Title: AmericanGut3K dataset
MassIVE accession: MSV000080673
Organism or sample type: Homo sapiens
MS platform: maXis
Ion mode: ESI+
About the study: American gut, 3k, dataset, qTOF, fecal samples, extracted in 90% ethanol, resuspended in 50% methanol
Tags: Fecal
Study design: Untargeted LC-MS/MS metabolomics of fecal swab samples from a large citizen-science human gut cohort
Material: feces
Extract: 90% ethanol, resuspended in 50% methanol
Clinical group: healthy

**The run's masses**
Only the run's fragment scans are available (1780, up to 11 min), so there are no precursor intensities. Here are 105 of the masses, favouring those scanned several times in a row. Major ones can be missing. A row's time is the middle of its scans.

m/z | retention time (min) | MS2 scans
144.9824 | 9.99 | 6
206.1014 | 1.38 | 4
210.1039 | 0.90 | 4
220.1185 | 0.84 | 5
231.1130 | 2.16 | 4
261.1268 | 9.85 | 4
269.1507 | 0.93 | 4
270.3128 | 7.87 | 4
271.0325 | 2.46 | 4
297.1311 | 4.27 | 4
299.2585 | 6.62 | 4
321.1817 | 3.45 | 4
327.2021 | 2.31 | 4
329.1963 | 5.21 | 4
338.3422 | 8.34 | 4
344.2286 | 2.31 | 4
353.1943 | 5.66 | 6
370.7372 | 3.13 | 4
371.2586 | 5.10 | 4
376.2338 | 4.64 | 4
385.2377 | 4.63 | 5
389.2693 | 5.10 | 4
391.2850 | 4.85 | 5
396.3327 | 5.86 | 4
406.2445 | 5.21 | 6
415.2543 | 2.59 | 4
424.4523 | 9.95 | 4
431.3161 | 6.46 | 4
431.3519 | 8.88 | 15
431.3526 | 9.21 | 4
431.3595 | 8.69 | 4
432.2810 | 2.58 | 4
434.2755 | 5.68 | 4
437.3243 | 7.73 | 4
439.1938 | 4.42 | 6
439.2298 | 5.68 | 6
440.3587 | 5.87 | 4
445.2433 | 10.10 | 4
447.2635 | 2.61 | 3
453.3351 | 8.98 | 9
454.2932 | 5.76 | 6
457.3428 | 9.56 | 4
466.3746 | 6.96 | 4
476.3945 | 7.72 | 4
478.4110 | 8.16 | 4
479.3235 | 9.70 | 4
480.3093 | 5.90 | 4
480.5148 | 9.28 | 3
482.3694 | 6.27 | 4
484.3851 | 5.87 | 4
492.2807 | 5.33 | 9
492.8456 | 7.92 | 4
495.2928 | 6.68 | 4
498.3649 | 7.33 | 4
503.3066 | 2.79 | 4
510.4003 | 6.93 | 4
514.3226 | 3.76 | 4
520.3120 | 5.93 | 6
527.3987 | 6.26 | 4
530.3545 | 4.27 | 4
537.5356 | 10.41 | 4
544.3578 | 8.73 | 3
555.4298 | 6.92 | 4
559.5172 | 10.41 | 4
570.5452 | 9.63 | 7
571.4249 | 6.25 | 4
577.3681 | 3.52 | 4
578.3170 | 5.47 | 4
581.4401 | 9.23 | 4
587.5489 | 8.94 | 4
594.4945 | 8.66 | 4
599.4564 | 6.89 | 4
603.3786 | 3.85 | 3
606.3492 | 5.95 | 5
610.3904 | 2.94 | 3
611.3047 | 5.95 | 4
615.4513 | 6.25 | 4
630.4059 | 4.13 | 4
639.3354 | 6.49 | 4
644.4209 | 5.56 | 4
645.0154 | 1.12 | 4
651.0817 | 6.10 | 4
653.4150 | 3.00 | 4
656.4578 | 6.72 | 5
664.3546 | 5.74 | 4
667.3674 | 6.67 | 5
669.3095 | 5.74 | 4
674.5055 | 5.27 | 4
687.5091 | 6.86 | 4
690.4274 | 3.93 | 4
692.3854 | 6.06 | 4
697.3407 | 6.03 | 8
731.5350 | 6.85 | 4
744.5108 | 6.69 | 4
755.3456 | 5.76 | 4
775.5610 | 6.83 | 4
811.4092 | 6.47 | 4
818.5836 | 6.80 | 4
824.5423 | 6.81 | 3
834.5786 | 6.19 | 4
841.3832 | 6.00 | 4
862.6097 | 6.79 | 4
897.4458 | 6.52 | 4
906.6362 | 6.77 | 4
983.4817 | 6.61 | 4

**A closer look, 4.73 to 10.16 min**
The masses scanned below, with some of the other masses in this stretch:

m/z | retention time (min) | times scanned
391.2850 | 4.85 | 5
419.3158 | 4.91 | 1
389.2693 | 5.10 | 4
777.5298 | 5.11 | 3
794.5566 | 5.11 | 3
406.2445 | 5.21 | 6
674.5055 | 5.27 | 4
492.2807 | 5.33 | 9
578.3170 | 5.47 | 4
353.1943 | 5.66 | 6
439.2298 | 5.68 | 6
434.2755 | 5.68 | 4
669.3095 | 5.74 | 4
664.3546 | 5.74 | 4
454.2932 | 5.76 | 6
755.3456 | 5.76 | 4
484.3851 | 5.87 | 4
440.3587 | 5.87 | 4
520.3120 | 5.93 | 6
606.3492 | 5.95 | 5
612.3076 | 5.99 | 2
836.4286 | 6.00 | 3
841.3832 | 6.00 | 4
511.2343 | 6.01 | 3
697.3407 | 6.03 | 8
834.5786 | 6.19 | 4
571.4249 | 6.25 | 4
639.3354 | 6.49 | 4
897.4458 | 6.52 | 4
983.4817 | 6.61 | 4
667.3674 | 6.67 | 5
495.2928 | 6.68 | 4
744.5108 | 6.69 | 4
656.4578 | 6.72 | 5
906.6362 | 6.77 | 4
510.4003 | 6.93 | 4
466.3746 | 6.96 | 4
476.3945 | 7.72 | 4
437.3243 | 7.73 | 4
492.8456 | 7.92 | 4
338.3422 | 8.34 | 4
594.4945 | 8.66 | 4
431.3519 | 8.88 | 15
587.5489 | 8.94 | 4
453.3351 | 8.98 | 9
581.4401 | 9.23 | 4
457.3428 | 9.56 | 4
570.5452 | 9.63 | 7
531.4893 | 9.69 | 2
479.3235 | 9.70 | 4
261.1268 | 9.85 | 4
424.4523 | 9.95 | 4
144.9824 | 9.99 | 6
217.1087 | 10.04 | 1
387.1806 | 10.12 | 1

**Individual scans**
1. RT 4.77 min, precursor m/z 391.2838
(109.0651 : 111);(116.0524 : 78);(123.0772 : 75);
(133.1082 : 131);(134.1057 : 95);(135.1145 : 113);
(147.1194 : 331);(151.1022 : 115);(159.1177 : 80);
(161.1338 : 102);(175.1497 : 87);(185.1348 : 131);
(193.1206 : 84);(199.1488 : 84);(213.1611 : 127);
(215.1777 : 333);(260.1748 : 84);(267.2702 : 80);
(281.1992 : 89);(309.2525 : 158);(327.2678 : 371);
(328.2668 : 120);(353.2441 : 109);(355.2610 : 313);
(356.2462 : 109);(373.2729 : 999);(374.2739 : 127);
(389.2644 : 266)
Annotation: The ion is C24H39O4+. Confidence 1.00. Class: Steroids and steroid derivatives.

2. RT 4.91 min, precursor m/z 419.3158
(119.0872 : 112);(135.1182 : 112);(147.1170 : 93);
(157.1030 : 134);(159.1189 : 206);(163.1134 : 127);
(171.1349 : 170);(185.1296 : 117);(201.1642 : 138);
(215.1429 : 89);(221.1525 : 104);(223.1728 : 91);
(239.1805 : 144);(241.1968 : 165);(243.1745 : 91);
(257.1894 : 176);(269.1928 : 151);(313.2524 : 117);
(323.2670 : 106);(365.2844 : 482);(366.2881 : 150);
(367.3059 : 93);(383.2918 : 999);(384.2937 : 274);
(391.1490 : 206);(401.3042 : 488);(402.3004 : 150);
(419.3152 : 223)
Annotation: The ion is C26H43O4+. Confidence 0.99.
Structure candidates for C26H42O4 [M+H]+, most likely first:
  CCC1C(=O)C2C3CCC(C(C)CCC(=O)O)C3(C)CCC2C2(C)CCC(O)CC12, p=15%
  CC=C1C(O)C2C(CCC3(C)C(C(C)CCC(=O)O)CCC23)C2(C)CCC(O)CC12, p=5%
  not listed, p=80%

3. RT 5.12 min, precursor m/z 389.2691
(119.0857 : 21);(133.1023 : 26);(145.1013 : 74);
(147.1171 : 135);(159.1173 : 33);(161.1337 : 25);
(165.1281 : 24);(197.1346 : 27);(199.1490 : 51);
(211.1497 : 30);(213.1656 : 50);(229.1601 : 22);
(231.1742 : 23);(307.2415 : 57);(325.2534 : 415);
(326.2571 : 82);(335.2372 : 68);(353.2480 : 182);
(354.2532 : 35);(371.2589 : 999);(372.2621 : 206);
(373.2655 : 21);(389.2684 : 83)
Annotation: The ion is C24H37O4+. Confidence 1.00. Class: Steroids and steroid derivatives.

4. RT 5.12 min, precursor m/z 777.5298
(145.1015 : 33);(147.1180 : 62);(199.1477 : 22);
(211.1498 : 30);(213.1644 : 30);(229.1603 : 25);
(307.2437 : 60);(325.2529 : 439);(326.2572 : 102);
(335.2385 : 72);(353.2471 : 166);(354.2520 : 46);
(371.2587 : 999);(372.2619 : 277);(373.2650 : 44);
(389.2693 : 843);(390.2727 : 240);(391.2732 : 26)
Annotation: The ion is C48H73O8+. Confidence 1.00. Class: Steroids and steroid derivatives.

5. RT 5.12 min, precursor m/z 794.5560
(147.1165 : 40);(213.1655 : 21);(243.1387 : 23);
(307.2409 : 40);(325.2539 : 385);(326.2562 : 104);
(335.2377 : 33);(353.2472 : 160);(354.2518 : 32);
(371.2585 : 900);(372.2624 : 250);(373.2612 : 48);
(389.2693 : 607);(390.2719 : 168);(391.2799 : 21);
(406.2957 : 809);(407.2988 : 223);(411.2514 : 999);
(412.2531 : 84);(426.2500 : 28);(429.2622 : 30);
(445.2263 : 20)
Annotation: The ion is C48H76NO8+. Another ion of the same compound would help confirm this. Confidence 0.91.

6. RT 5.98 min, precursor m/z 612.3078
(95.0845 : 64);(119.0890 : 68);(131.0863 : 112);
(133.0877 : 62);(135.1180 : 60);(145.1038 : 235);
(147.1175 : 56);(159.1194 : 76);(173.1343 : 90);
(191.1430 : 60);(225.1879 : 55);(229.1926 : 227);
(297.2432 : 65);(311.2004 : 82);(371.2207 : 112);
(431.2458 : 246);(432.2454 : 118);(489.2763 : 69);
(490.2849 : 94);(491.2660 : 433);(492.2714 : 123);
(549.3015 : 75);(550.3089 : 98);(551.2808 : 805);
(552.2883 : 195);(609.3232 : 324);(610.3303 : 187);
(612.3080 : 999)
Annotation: Precursor loses C2H4O2 to 552.2883, C6H12O6 to 432.2454. Ion formula probably C29H48NaO12+. What was isolated is the M+1 isotope of that ion. Confidence 0.80.

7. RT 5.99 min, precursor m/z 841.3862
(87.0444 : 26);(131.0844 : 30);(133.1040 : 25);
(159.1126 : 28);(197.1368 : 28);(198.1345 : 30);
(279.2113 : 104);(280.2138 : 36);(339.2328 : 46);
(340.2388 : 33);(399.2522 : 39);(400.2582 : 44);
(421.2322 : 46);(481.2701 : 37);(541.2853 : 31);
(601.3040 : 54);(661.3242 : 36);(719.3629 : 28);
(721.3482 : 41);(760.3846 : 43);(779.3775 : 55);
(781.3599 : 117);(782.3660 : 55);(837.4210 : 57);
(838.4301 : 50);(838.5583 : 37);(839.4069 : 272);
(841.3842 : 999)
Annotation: Precursor loses C6H12O6 to 661.3242. Ion formula probably C41H54N8NaO10+. This scan alone may not settle the call. Confidence 0.79.

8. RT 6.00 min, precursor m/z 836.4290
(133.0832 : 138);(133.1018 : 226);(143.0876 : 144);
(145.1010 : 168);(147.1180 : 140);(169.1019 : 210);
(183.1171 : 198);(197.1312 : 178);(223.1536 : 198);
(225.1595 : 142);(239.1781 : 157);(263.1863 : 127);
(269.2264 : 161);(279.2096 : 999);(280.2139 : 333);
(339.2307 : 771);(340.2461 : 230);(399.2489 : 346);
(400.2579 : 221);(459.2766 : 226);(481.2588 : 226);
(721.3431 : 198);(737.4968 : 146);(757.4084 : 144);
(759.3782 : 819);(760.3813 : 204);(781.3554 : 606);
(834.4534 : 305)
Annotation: Ion formula probably C39H66NO18+. Another ion of the same compound would help confirm this. Confidence 0.67.

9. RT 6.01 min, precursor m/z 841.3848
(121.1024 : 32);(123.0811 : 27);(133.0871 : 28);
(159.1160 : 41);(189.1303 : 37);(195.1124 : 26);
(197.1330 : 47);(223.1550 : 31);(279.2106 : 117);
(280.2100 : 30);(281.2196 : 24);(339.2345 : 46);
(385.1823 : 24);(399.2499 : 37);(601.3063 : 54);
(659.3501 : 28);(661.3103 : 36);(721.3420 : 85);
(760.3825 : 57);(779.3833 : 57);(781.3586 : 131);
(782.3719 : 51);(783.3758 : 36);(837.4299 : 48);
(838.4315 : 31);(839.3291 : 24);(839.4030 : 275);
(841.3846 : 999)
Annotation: Precursor loses C2H4O2 to 781.3586. Ion formula probably C41H54N8NaO10+. This scan alone may not settle the call. Confidence 0.79.

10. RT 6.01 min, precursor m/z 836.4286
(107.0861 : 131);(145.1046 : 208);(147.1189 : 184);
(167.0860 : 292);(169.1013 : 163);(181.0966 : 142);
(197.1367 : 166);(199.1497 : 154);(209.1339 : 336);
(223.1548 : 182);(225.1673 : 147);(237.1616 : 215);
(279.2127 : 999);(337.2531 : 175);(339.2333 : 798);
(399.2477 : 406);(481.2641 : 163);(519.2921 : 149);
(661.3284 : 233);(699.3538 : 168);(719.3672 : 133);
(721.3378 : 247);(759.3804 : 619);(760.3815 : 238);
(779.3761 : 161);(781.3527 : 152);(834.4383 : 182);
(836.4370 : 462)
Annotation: Ion formula probably C39H66NO18+. Another ion of the same compound would help confirm this. Confidence 0.61.

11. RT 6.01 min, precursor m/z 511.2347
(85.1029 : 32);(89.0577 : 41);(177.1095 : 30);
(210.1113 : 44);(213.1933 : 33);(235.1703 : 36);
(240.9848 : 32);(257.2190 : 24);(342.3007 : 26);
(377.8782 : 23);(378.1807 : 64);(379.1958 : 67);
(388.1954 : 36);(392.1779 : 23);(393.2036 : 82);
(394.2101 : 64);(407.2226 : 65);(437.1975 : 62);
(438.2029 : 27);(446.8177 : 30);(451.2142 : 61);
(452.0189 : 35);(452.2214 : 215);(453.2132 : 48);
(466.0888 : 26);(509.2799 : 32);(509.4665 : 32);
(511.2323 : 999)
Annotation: Precursor loses C2H4O2 to 451.2142.

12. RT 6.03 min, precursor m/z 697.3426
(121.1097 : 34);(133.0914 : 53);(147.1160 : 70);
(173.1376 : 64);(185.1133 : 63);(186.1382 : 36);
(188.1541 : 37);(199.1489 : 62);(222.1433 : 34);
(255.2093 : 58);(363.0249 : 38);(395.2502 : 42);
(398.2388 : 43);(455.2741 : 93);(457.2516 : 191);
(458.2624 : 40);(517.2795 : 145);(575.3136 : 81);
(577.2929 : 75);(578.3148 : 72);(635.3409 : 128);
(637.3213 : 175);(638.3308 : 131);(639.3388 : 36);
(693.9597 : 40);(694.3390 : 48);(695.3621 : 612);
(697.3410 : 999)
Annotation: Precursor loses C2H4O2 to 637.3213, C6H12O6 to 517.2795. Ion formula probably C33H54NaO14+. This scan alone may not settle the call.

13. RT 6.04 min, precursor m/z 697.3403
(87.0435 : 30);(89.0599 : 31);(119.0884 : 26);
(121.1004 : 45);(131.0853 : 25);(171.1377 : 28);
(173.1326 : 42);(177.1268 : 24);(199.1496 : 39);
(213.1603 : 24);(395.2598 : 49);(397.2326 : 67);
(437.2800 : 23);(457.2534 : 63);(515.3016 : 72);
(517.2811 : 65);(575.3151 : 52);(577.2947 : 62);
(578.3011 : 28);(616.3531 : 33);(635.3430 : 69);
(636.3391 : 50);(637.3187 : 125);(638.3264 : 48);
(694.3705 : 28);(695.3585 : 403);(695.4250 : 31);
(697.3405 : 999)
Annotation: Precursor loses C2H4O2 to 637.3187. Ion formula probably C33H54NaO14+. This scan alone may not settle the call. Confidence 0.80.

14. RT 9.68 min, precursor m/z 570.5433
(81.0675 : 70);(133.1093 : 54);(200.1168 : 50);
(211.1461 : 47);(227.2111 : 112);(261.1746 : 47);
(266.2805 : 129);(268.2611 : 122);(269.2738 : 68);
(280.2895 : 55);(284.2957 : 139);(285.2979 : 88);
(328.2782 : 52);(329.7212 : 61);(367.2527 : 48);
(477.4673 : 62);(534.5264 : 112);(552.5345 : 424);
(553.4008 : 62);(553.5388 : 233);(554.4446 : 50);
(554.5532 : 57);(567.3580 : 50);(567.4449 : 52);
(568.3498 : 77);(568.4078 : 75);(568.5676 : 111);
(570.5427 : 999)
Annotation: Likely formula C35H71NO4 ([M+H]+, ion C35H72NO4+).

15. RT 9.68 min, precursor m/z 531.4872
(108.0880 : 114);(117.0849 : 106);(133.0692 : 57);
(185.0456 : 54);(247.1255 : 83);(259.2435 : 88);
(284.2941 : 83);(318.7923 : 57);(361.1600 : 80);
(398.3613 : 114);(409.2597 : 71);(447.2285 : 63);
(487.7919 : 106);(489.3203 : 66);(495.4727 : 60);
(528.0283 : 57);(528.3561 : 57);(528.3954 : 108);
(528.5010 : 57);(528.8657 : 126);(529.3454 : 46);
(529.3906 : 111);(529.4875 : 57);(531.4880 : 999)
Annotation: The ion is C32H64N2NaO2+. Another ion of the same compound would help confirm this.

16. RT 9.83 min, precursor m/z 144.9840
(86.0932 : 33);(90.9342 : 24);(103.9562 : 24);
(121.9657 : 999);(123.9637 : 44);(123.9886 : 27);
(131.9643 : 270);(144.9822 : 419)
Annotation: Ion formula probably C5H2N2NaS+. This scan alone may not settle the call. Much of the strong signal is not assigned to this ion.

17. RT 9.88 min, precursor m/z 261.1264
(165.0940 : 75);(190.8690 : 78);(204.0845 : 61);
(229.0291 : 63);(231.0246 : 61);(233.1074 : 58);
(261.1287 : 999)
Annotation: Ion formula probably C19H17O+. This scan alone may not settle the call.

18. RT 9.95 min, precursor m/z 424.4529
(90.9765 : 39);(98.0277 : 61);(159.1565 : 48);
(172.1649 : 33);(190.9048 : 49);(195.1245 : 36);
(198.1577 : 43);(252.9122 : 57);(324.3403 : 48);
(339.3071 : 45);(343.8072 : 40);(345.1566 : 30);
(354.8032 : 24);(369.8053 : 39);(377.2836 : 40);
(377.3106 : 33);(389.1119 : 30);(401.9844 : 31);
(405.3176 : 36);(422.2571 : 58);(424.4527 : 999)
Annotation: Ion formula probably C28H58NO+. This scan alone may not settle the call.

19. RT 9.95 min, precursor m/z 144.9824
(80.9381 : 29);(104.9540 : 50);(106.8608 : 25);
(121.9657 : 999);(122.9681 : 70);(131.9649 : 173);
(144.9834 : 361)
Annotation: Reads as inorganic or metal-containing ion. Confidence 0.80.

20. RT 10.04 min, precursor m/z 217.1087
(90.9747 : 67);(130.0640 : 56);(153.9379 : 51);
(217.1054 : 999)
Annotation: Reads as inorganic or metal-containing ion. This scan alone may not settle the call. Confidence 0.67.

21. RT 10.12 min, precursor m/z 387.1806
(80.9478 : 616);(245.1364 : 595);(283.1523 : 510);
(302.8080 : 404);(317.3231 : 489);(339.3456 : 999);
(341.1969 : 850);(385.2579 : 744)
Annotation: Ion formula probably C22H27O6+.

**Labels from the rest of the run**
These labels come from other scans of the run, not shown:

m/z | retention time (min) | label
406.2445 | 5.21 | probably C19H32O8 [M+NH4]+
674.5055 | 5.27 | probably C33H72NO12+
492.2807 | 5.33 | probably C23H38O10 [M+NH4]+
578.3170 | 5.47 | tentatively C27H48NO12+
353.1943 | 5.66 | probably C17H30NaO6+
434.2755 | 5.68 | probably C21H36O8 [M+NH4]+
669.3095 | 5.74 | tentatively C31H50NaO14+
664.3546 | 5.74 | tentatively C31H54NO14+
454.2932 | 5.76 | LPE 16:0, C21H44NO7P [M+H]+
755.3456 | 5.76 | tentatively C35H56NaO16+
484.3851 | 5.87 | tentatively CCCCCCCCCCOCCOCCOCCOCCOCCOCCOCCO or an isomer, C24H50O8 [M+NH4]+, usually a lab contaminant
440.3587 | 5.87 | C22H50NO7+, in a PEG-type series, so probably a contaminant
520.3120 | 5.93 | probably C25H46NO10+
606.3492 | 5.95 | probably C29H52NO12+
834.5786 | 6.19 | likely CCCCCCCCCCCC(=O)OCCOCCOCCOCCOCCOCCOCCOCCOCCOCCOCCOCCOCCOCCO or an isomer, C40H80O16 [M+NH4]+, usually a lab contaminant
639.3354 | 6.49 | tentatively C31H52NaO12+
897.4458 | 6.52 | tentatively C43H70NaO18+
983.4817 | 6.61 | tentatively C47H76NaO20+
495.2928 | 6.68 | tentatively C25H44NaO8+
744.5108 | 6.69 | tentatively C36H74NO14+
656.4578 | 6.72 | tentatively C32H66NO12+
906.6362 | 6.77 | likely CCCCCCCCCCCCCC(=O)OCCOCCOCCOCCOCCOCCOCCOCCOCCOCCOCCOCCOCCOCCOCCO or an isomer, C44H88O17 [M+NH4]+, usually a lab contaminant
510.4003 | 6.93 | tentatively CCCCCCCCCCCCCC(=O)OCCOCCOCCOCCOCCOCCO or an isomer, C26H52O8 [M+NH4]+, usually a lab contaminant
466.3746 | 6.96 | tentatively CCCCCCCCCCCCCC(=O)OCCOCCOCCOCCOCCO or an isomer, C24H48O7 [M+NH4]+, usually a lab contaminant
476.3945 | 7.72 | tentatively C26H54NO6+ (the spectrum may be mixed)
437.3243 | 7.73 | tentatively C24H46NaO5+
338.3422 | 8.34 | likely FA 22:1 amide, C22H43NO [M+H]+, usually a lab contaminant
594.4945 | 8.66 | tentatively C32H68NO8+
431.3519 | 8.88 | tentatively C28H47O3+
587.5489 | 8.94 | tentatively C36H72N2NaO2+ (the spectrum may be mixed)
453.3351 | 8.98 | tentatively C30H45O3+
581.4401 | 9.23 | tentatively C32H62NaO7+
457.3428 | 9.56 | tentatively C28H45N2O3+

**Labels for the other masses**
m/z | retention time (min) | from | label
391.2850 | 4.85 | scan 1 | C24H39O4+
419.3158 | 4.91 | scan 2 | C26H43O4+
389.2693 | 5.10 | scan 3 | C24H37O4+
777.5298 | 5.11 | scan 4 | C48H73O8+
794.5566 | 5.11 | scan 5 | probably C48H76NO8+
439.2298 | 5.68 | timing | probably [M+Na]+ of the molecule that gives 434.2755 (C21H36O8)
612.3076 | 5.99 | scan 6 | perhaps an isotope peak of C29H48NaO12+
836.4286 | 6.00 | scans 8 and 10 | tentatively C39H66NO18+
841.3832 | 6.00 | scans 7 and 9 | tentatively C41H54N8NaO10+
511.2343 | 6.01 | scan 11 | unknown
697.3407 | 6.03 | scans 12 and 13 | tentatively C33H54NaO14+
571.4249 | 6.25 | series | probably an ethoxylated polymer, one of a series 44.026 Da apart in neutral mass
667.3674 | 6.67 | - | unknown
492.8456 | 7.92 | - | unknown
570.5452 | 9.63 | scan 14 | probably C35H71NO4 [M+H]+
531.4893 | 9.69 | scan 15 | probably C32H64N2NaO2+
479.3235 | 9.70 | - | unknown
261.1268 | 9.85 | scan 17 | tentatively C19H17O+
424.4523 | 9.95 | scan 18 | tentatively C28H58NO+
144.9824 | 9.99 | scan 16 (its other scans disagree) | tentatively C5H2N2NaS+ (the spectrum may be mixed)
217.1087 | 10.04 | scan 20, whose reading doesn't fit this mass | unknown
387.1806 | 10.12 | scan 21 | tentatively C22H27O6+

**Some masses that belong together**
- At 5.68 min, 2 masses probably come from one molecule, C21H36O8: 434.2755 [M+NH4]+ and 439.2298 [M+Na]+.